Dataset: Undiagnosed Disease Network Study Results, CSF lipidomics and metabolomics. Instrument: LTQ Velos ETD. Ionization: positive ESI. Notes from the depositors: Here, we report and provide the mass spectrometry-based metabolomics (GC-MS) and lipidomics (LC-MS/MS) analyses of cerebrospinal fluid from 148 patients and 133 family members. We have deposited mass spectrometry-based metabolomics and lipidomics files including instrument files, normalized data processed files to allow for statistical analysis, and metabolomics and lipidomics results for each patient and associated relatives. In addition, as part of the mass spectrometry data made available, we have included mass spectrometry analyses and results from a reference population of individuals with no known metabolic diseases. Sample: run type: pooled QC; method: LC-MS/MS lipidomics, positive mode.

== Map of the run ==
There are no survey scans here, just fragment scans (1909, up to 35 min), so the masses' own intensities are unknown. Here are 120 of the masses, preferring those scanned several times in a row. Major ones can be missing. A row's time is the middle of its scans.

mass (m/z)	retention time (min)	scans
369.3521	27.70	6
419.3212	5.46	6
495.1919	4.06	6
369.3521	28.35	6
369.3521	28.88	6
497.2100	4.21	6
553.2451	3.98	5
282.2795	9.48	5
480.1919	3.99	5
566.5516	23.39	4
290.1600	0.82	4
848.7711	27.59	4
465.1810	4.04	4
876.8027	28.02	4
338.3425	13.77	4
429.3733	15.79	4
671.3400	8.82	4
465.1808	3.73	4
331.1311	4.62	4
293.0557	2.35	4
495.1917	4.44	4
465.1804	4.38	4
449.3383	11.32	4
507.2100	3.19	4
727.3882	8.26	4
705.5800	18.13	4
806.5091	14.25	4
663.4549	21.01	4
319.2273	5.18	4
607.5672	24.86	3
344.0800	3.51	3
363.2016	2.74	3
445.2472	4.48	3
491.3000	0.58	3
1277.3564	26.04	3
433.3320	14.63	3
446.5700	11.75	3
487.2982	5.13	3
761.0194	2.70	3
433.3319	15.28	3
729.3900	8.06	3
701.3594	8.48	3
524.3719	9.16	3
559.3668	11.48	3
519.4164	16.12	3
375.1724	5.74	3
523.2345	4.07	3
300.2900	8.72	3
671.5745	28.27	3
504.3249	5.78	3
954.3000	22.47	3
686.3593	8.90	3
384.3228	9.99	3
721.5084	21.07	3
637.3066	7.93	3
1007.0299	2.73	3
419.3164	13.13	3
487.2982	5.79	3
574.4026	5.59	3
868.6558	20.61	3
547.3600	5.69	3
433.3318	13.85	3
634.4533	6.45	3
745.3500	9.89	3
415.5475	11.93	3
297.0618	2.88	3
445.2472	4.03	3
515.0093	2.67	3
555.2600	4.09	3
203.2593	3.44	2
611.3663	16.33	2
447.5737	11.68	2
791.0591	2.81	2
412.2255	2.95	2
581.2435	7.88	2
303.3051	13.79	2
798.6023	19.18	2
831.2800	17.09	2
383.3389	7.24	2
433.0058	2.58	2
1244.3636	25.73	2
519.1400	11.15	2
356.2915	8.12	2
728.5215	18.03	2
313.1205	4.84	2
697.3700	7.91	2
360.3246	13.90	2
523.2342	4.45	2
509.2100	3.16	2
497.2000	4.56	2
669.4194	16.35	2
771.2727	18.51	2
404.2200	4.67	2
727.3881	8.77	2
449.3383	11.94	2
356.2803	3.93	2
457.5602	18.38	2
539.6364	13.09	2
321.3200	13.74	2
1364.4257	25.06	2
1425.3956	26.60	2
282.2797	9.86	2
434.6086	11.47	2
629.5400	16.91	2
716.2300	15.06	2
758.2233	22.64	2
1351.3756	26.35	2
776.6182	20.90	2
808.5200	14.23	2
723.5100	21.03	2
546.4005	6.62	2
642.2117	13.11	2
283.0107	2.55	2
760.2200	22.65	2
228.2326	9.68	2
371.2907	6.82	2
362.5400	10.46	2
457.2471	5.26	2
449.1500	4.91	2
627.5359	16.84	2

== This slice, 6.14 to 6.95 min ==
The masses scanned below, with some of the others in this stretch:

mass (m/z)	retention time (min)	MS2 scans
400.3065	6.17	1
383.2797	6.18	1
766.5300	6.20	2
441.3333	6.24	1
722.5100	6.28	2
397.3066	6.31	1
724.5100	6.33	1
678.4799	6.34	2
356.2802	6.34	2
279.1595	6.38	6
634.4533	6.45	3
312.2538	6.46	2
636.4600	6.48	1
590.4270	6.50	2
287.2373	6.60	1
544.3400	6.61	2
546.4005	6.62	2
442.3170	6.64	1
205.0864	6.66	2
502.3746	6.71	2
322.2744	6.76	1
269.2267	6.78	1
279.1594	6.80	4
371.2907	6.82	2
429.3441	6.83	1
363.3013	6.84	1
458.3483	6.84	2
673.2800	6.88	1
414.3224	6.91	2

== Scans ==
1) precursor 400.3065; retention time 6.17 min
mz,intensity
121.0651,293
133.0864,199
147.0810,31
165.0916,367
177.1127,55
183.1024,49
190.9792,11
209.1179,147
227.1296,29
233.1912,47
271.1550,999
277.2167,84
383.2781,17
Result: Ion formula C22H42NO5+; adduct and structure open. (p = 1.00)

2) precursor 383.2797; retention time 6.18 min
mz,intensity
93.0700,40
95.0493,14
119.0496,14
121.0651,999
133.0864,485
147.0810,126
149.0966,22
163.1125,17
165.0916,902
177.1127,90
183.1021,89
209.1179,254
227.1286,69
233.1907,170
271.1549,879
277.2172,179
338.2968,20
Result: Fragments: 277.2172 C18H29O2+, 271.1549 C14H23O5+, 233.1907 C16H25O+, 209.1179 C12H17O3+, 165.0916 C10H13O2+, 121.0651 C8H9O+. Ion formula C22H39O5+; adduct and structure open. (p = 1.00) Class: Benzene and substituted derivatives.

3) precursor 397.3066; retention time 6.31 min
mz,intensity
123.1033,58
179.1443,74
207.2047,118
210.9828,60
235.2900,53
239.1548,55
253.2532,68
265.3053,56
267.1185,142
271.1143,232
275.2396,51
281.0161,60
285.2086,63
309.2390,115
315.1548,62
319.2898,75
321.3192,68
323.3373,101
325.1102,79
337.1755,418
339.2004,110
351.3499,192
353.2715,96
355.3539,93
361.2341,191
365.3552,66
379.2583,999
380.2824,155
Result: Ion formula C22H41N2O4+; adduct and structure open. Another ion of the same compound would help confirm this.

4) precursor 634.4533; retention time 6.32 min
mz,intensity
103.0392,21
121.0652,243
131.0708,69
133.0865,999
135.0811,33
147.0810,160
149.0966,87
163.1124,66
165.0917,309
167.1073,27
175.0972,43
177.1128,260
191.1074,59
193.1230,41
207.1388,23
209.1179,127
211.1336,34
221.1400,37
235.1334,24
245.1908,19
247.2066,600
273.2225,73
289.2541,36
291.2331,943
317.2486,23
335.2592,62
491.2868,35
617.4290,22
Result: Fragment formulas: 291.2331 C19H31O2+, 247.2066 C17H27O+, 177.1128 C8H17O4+, 165.0917 C10H13O2+, 133.0865 C6H13O3+, 121.0652 C8H9O+. [M+NH4]+ of C33H60O10; best candidate, uncertain: Nonoxynol-9, CCCCCCCCCc1ccc(OCCOCCOCCOCCOCCOCCOCCOCCOCCO)cc1. (p = 0.52). Class: Phenol ethers.
Structure candidates for C33H60O10 [M+NH4]+, most likely first: Nonoxynol-9, CCCCCCCCCc1ccc(OCCOCCOCCOCCOCCOCCOCCOCCOCCO)cc1 0.52; CCC(C)CCC(CC)c1ccc(OCCOCCOCCOCCOCCOCCOCCOCCOCCO)cc1 0.07; CCC(C)CC(C)(CC)c1ccc(OCCOCCOCCOCCOCCOCCOCCOCCOCCO)cc1 0.06; CCCCCCC(C)(C)c1ccc(OCCOCCOCCOCCOCCOCCOCCOCCOCCO)cc1 0.05; none of these 0.30

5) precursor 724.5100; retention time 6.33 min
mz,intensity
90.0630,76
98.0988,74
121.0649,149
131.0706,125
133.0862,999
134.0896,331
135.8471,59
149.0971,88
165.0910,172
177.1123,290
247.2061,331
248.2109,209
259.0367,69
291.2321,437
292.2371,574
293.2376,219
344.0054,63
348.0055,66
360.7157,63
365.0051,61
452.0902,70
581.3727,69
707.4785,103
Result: Fragments with one fitting formula: 149.0971 C10H13O+, 133.0862 C6H13O3+, 131.0706 C6H11O3+, 121.0649 C8H9O+. Commonly read as 133.0862 (polyethylene glycol unit), though other structures fit. No formula scored well. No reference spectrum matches.

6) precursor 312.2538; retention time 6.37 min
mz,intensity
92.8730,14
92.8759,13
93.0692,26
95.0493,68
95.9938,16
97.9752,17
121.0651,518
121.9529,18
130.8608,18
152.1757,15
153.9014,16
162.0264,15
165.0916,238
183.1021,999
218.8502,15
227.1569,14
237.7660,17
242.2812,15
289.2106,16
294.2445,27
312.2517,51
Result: Peaks explained: 183.1021 C10H15O3+, 165.0916 C10H13O2+, 121.0651 C8H9O+. [M+NH4]+ of C18H30O3; best candidate, uncertain: NP-40, CC(C)(C)CC(C)(C)c1ccc(OCCOCCO)cc1. (p = 0.55).
Structure candidates for C18H30O3 [M+NH4]+, most likely first: NP-40, CC(C)(C)CC(C)(C)c1ccc(OCCOCCO)cc1 0.55; none of these 0.45

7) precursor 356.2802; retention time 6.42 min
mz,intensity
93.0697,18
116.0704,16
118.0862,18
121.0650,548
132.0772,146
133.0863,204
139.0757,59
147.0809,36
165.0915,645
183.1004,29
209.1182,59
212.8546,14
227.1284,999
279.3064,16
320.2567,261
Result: Tentatively CC(C)(C)CC(C)(C)c1ccc(OCCOCCOCCO)cc1 or a related isomer (C20H34O4, [M+NH4]+). (p = 0.52).
Structure candidates for C20H34O4 [M+NH4]+, most likely first: CC(C)(C)CC(C)(C)c1ccc(OCCOCCOCCO)cc1 0.44; CCCCCC(C)(C)c1ccc(OCCOCCOCCO)cc1 0.06; none of these 0.50

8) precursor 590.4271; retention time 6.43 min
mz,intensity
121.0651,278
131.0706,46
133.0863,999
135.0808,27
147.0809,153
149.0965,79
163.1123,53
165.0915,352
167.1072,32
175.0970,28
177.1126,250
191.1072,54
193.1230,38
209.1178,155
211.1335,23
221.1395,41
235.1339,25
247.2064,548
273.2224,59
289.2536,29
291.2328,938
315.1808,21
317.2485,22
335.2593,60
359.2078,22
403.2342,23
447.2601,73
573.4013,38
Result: Tentatively CCCCCCCCCc1ccc(OCCOCCOCCOCCOCCOCCOCCOCCO)cc1 or a related isomer (C31H56O9, [M+NH4]+). (p = 0.52).
Structure candidates for C31H56O9 [M+NH4]+, most likely first: CCCCCCCCCc1ccc(OCCOCCOCCOCCOCCOCCOCCOCCO)cc1 0.32; CCCCCCC(C)(C)c1ccc(OCCOCCOCCOCCOCCOCCOCCOCCO)cc1 0.06; CCC(C)CCC(CC)c1ccc(OCCOCCOCCOCCOCCOCCOCCOCCO)cc1 0.04; CCCCC(CCCC)c1ccc(OCCOCCOCCOCCOCCOCCOCCOCCO)cc1 0.04; CCCCCC(C)(CC)c1ccc(OCCOCCOCCOCCOCCOCCOCCOCCO)cc1 0.03; none of these 0.51

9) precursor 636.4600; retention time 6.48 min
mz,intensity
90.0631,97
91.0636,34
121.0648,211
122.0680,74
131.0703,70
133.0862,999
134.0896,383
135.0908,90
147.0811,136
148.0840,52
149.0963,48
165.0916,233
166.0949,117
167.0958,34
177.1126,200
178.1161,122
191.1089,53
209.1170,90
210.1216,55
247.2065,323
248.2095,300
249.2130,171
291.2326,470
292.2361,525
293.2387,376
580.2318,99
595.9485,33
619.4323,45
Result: Likely Nonoxynol-9, CCCCCCCCCc1ccc(OCCOCCOCCOCCOCCOCCOCCOCCOCCO)cc1 or a close isomer (C33H60O10, [M+NH4]+). The selected precursor is its M+2 isotope peak. (p = 0.87)

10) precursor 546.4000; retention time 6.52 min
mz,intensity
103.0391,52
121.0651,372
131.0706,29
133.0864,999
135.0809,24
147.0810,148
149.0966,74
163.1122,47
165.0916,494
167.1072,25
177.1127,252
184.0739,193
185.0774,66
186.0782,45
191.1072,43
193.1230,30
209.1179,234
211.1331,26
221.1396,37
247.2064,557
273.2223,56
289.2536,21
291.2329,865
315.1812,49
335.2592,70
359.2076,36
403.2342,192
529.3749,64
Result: Tentatively CCCCCCCCCc1ccc(OCCOCCOCCOCCOCCOCCOCCO)cc1 or a related isomer (C29H52O8, [M+NH4]+). (p = 0.51).
Structure candidates for C29H52O8 [M+NH4]+, most likely first: CCCCCCCCCc1ccc(OCCOCCOCCOCCOCCOCCOCCO)cc1 0.21; CCCCCCC(C)(C)c1ccc(OCCOCCOCCOCCOCCOCCOCCO)cc1 0.17; none of these 0.62

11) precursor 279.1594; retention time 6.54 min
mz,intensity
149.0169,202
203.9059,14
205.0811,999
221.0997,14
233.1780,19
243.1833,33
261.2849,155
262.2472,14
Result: Ion formula C16H23O4+; adduct and structure open. A better scan would help confirm this. Some main peaks are unassigned, so the spectrum may be mixed.

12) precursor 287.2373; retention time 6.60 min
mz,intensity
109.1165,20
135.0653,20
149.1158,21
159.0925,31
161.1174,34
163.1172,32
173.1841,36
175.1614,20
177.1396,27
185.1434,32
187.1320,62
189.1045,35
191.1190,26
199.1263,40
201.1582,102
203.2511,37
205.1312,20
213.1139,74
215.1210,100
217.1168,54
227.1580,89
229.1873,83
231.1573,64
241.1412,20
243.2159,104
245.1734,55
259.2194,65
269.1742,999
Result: Ion formula C20H31O+; adduct and structure open. A better scan would help confirm this. Some main peaks are unassigned, so the spectrum may be mixed.

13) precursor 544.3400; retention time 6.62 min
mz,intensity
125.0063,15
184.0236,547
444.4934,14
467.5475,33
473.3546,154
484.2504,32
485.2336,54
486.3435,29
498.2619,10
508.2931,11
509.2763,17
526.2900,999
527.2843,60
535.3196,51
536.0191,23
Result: Ion formula probably C28H51NO7P+. Some main peaks are unassigned, so the spectrum may be mixed.

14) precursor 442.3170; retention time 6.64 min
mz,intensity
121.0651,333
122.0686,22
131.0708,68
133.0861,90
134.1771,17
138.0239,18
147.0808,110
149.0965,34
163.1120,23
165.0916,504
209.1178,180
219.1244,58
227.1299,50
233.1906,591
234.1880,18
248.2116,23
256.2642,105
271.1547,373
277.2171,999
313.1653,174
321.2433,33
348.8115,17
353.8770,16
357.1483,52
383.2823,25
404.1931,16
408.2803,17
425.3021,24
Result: Ion C24H44NO6+, likely [M+NH4]+ of C24H40O6; structure open. (p = 0.97) Class: Benzene and substituted derivatives.

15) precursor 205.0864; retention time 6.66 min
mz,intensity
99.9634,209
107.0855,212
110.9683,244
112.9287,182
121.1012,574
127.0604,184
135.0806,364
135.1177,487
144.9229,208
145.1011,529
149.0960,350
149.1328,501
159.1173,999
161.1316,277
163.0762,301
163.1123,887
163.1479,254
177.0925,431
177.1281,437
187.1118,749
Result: Mass differences fit CO to 177.0925, C2H2O to 163.0762. Ion formula probably C12H13O3+. A better scan would help confirm this.

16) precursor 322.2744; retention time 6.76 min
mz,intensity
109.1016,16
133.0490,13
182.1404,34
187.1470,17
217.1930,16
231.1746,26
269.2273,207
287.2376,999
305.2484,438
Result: Ion C20H36NO2+, likely [M+NH4]+ of C20H32O2; structure open. (p = 0.98)

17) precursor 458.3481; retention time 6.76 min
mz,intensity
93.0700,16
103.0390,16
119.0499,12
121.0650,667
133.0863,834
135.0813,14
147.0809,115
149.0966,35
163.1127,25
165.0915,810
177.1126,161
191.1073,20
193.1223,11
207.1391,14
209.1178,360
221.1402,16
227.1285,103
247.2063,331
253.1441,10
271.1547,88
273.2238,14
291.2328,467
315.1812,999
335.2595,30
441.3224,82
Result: Fragments: 315.1812 C16H27O6+, 165.0915 C10H13O2+, 121.0650 C8H9O+. Ion C25H48NO6+, likely [M+NH4]+ of C25H44O6; structure open. (p = 1.00). Class: Benzene and substituted derivatives.
Structure candidates for C25H44O6 [M+NH4]+, most likely first: CCCCCCC(C)(C)c1ccc(OCCOCCOCCOCCOCCO)cc1 0.43; CCCCCCCCCc1ccc(OCCOCCOCCOCCOCCO)cc1 0.11; CCCCCC(C)(CC)c1ccc(OCCOCCOCCOCCOCCO)cc1 0.04; CCC(C)CCC(CC)c1ccc(OCCOCCOCCOCCOCCO)cc1 0.04; none of these 0.38

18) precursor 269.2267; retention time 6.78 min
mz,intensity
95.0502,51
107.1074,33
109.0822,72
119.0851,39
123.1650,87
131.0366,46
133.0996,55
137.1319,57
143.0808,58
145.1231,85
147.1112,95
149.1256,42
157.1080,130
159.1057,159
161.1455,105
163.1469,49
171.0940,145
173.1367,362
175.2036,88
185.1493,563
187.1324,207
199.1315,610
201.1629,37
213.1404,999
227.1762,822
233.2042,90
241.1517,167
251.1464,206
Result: Ion formula probably C20H29+. A better scan would help confirm this. Some main peaks are unassigned, so the spectrum may be mixed.

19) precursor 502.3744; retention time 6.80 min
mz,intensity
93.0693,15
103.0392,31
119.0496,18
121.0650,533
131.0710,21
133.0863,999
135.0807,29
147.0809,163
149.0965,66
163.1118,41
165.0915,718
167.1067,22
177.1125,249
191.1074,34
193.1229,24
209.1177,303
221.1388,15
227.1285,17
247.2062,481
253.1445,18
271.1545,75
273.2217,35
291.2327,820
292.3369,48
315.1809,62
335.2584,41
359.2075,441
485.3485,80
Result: Peaks explained: 359.2075 C18H31O7+, 247.2062 C17H27O+, 209.1177 C12H17O3+, 165.0915 C10H13O2+, 147.0809 C10H11O+, 121.0650 C8H9O+. Tentatively CCCCCCCCCc1ccc(OCCOCCOCCOCCOCCOCCO)cc1 or a related isomer (C27H48O7, [M+NH4]+). (p = 0.52).
Structure candidates for C27H48O7 [M+NH4]+, most likely first: CCCCCCCCCc1ccc(OCCOCCOCCOCCOCCOCCO)cc1 0.37; CCCCCCC(C)(C)c1ccc(OCCOCCOCCOCCOCCOCCO)cc1 0.29; CCC(C)CCC(CC)c1ccc(OCCOCCOCCOCCOCCOCCO)cc1 0.04; none of these 0.30

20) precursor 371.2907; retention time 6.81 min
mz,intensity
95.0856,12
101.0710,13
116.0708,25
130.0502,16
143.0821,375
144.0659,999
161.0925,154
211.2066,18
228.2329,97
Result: Assigned product ions: 161.0925 C6H13N2O3+, 144.0659 C6H10NO3+, 143.0821 C6H11N2O2+. Ion C20H39N2O4+, likely [M+H]+ of C20H38N2O4; structure open. (p = 1.00). Class: Carboxylic acids and derivatives.
Structure candidates for C20H38N2O4 [M+H]+, most likely first: CCCCCCCCCCCCCC(=O)NC(CCC(N)=O)C(=O)OC (in silico) 0.23; none of these 0.77

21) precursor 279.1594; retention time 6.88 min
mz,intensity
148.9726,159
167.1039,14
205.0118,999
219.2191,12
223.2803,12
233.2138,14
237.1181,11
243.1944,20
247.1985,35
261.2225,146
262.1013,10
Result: Ion formula C16H23O4+; adduct and structure open. A better scan would help confirm this. Some main peaks are unassigned, so the spectrum may be mixed.

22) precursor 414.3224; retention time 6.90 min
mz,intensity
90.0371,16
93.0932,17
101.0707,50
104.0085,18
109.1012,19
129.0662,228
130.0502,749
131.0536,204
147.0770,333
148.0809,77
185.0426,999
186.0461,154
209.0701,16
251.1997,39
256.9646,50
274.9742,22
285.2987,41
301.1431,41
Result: Ion formula probably C23H44NO5+.

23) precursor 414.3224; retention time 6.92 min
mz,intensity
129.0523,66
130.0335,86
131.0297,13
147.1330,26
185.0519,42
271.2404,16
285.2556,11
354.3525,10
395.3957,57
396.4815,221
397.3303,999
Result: Ion formula probably C23H44NO5+. A better scan would help confirm this.

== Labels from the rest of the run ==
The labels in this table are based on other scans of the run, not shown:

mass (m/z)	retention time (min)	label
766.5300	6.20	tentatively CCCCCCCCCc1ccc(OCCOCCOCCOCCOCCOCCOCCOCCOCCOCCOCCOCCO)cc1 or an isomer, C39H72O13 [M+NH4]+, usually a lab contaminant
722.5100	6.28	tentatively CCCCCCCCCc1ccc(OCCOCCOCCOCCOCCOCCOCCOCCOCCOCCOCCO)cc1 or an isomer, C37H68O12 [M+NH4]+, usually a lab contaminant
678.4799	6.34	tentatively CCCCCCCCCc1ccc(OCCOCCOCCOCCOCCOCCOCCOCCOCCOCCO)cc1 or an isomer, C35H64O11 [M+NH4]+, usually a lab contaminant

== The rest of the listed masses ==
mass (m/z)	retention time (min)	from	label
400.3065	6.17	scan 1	C22H42NO5+
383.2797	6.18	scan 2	C22H39O5+
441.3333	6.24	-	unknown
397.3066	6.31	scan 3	probably C22H41N2O4+
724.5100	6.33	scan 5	unknown
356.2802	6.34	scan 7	tentatively CC(C)(C)CC(C)(C)c1ccc(OCCOCCOCCO)cc1 or an isomer, C20H34O4 [M+NH4]+, usually a lab contaminant
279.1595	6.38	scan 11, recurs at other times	probably C16H23O4+ (the spectrum may be mixed) (perhaps background, or a peak's tail)
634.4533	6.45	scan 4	tentatively Nonoxynol-9, C33H60O10 [M+NH4]+, usually a lab contaminant
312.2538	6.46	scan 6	tentatively NP-40, C18H30O3 [M+NH4]+, usually a lab contaminant
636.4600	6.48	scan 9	perhaps an isotope peak of C33H64NO10+
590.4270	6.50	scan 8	tentatively CCCCCCCCCc1ccc(OCCOCCOCCOCCOCCOCCOCCOCCO)cc1 or an isomer, C31H56O9 [M+NH4]+, usually a lab contaminant
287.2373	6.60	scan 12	probably C20H31O+ (the spectrum may be mixed)
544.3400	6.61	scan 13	tentatively C28H51NO7P+ (the spectrum may be mixed)
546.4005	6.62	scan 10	tentatively CCCCCCCCCc1ccc(OCCOCCOCCOCCOCCOCCOCCO)cc1 or an isomer, C29H52O8 [M+NH4]+, usually a lab contaminant
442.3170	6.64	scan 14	probably C24H40O6 [M+NH4]+
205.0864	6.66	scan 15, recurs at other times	tentatively C12H13O3+ (perhaps background, or a peak's tail)
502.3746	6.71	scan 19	tentatively CCCCCCCCCc1ccc(OCCOCCOCCOCCOCCOCCO)cc1 or an isomer, C27H48O7 [M+NH4]+, usually a lab contaminant
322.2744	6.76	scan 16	probably C20H32O2 [M+NH4]+
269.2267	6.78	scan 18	tentatively C20H29+ (the spectrum may be mixed)
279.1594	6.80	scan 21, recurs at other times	probably C16H23O4+ (the spectrum may be mixed) (perhaps background, or a peak's tail)
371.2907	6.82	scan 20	probably C20H38N2O4 [M+H]+
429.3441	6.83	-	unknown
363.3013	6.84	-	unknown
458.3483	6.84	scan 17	probably C25H44O6 [M+NH4]+, in a PEG-type series, so probably a contaminant
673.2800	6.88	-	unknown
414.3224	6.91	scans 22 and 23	tentatively C23H44NO5+, in a PEG-type series, so probably a contaminant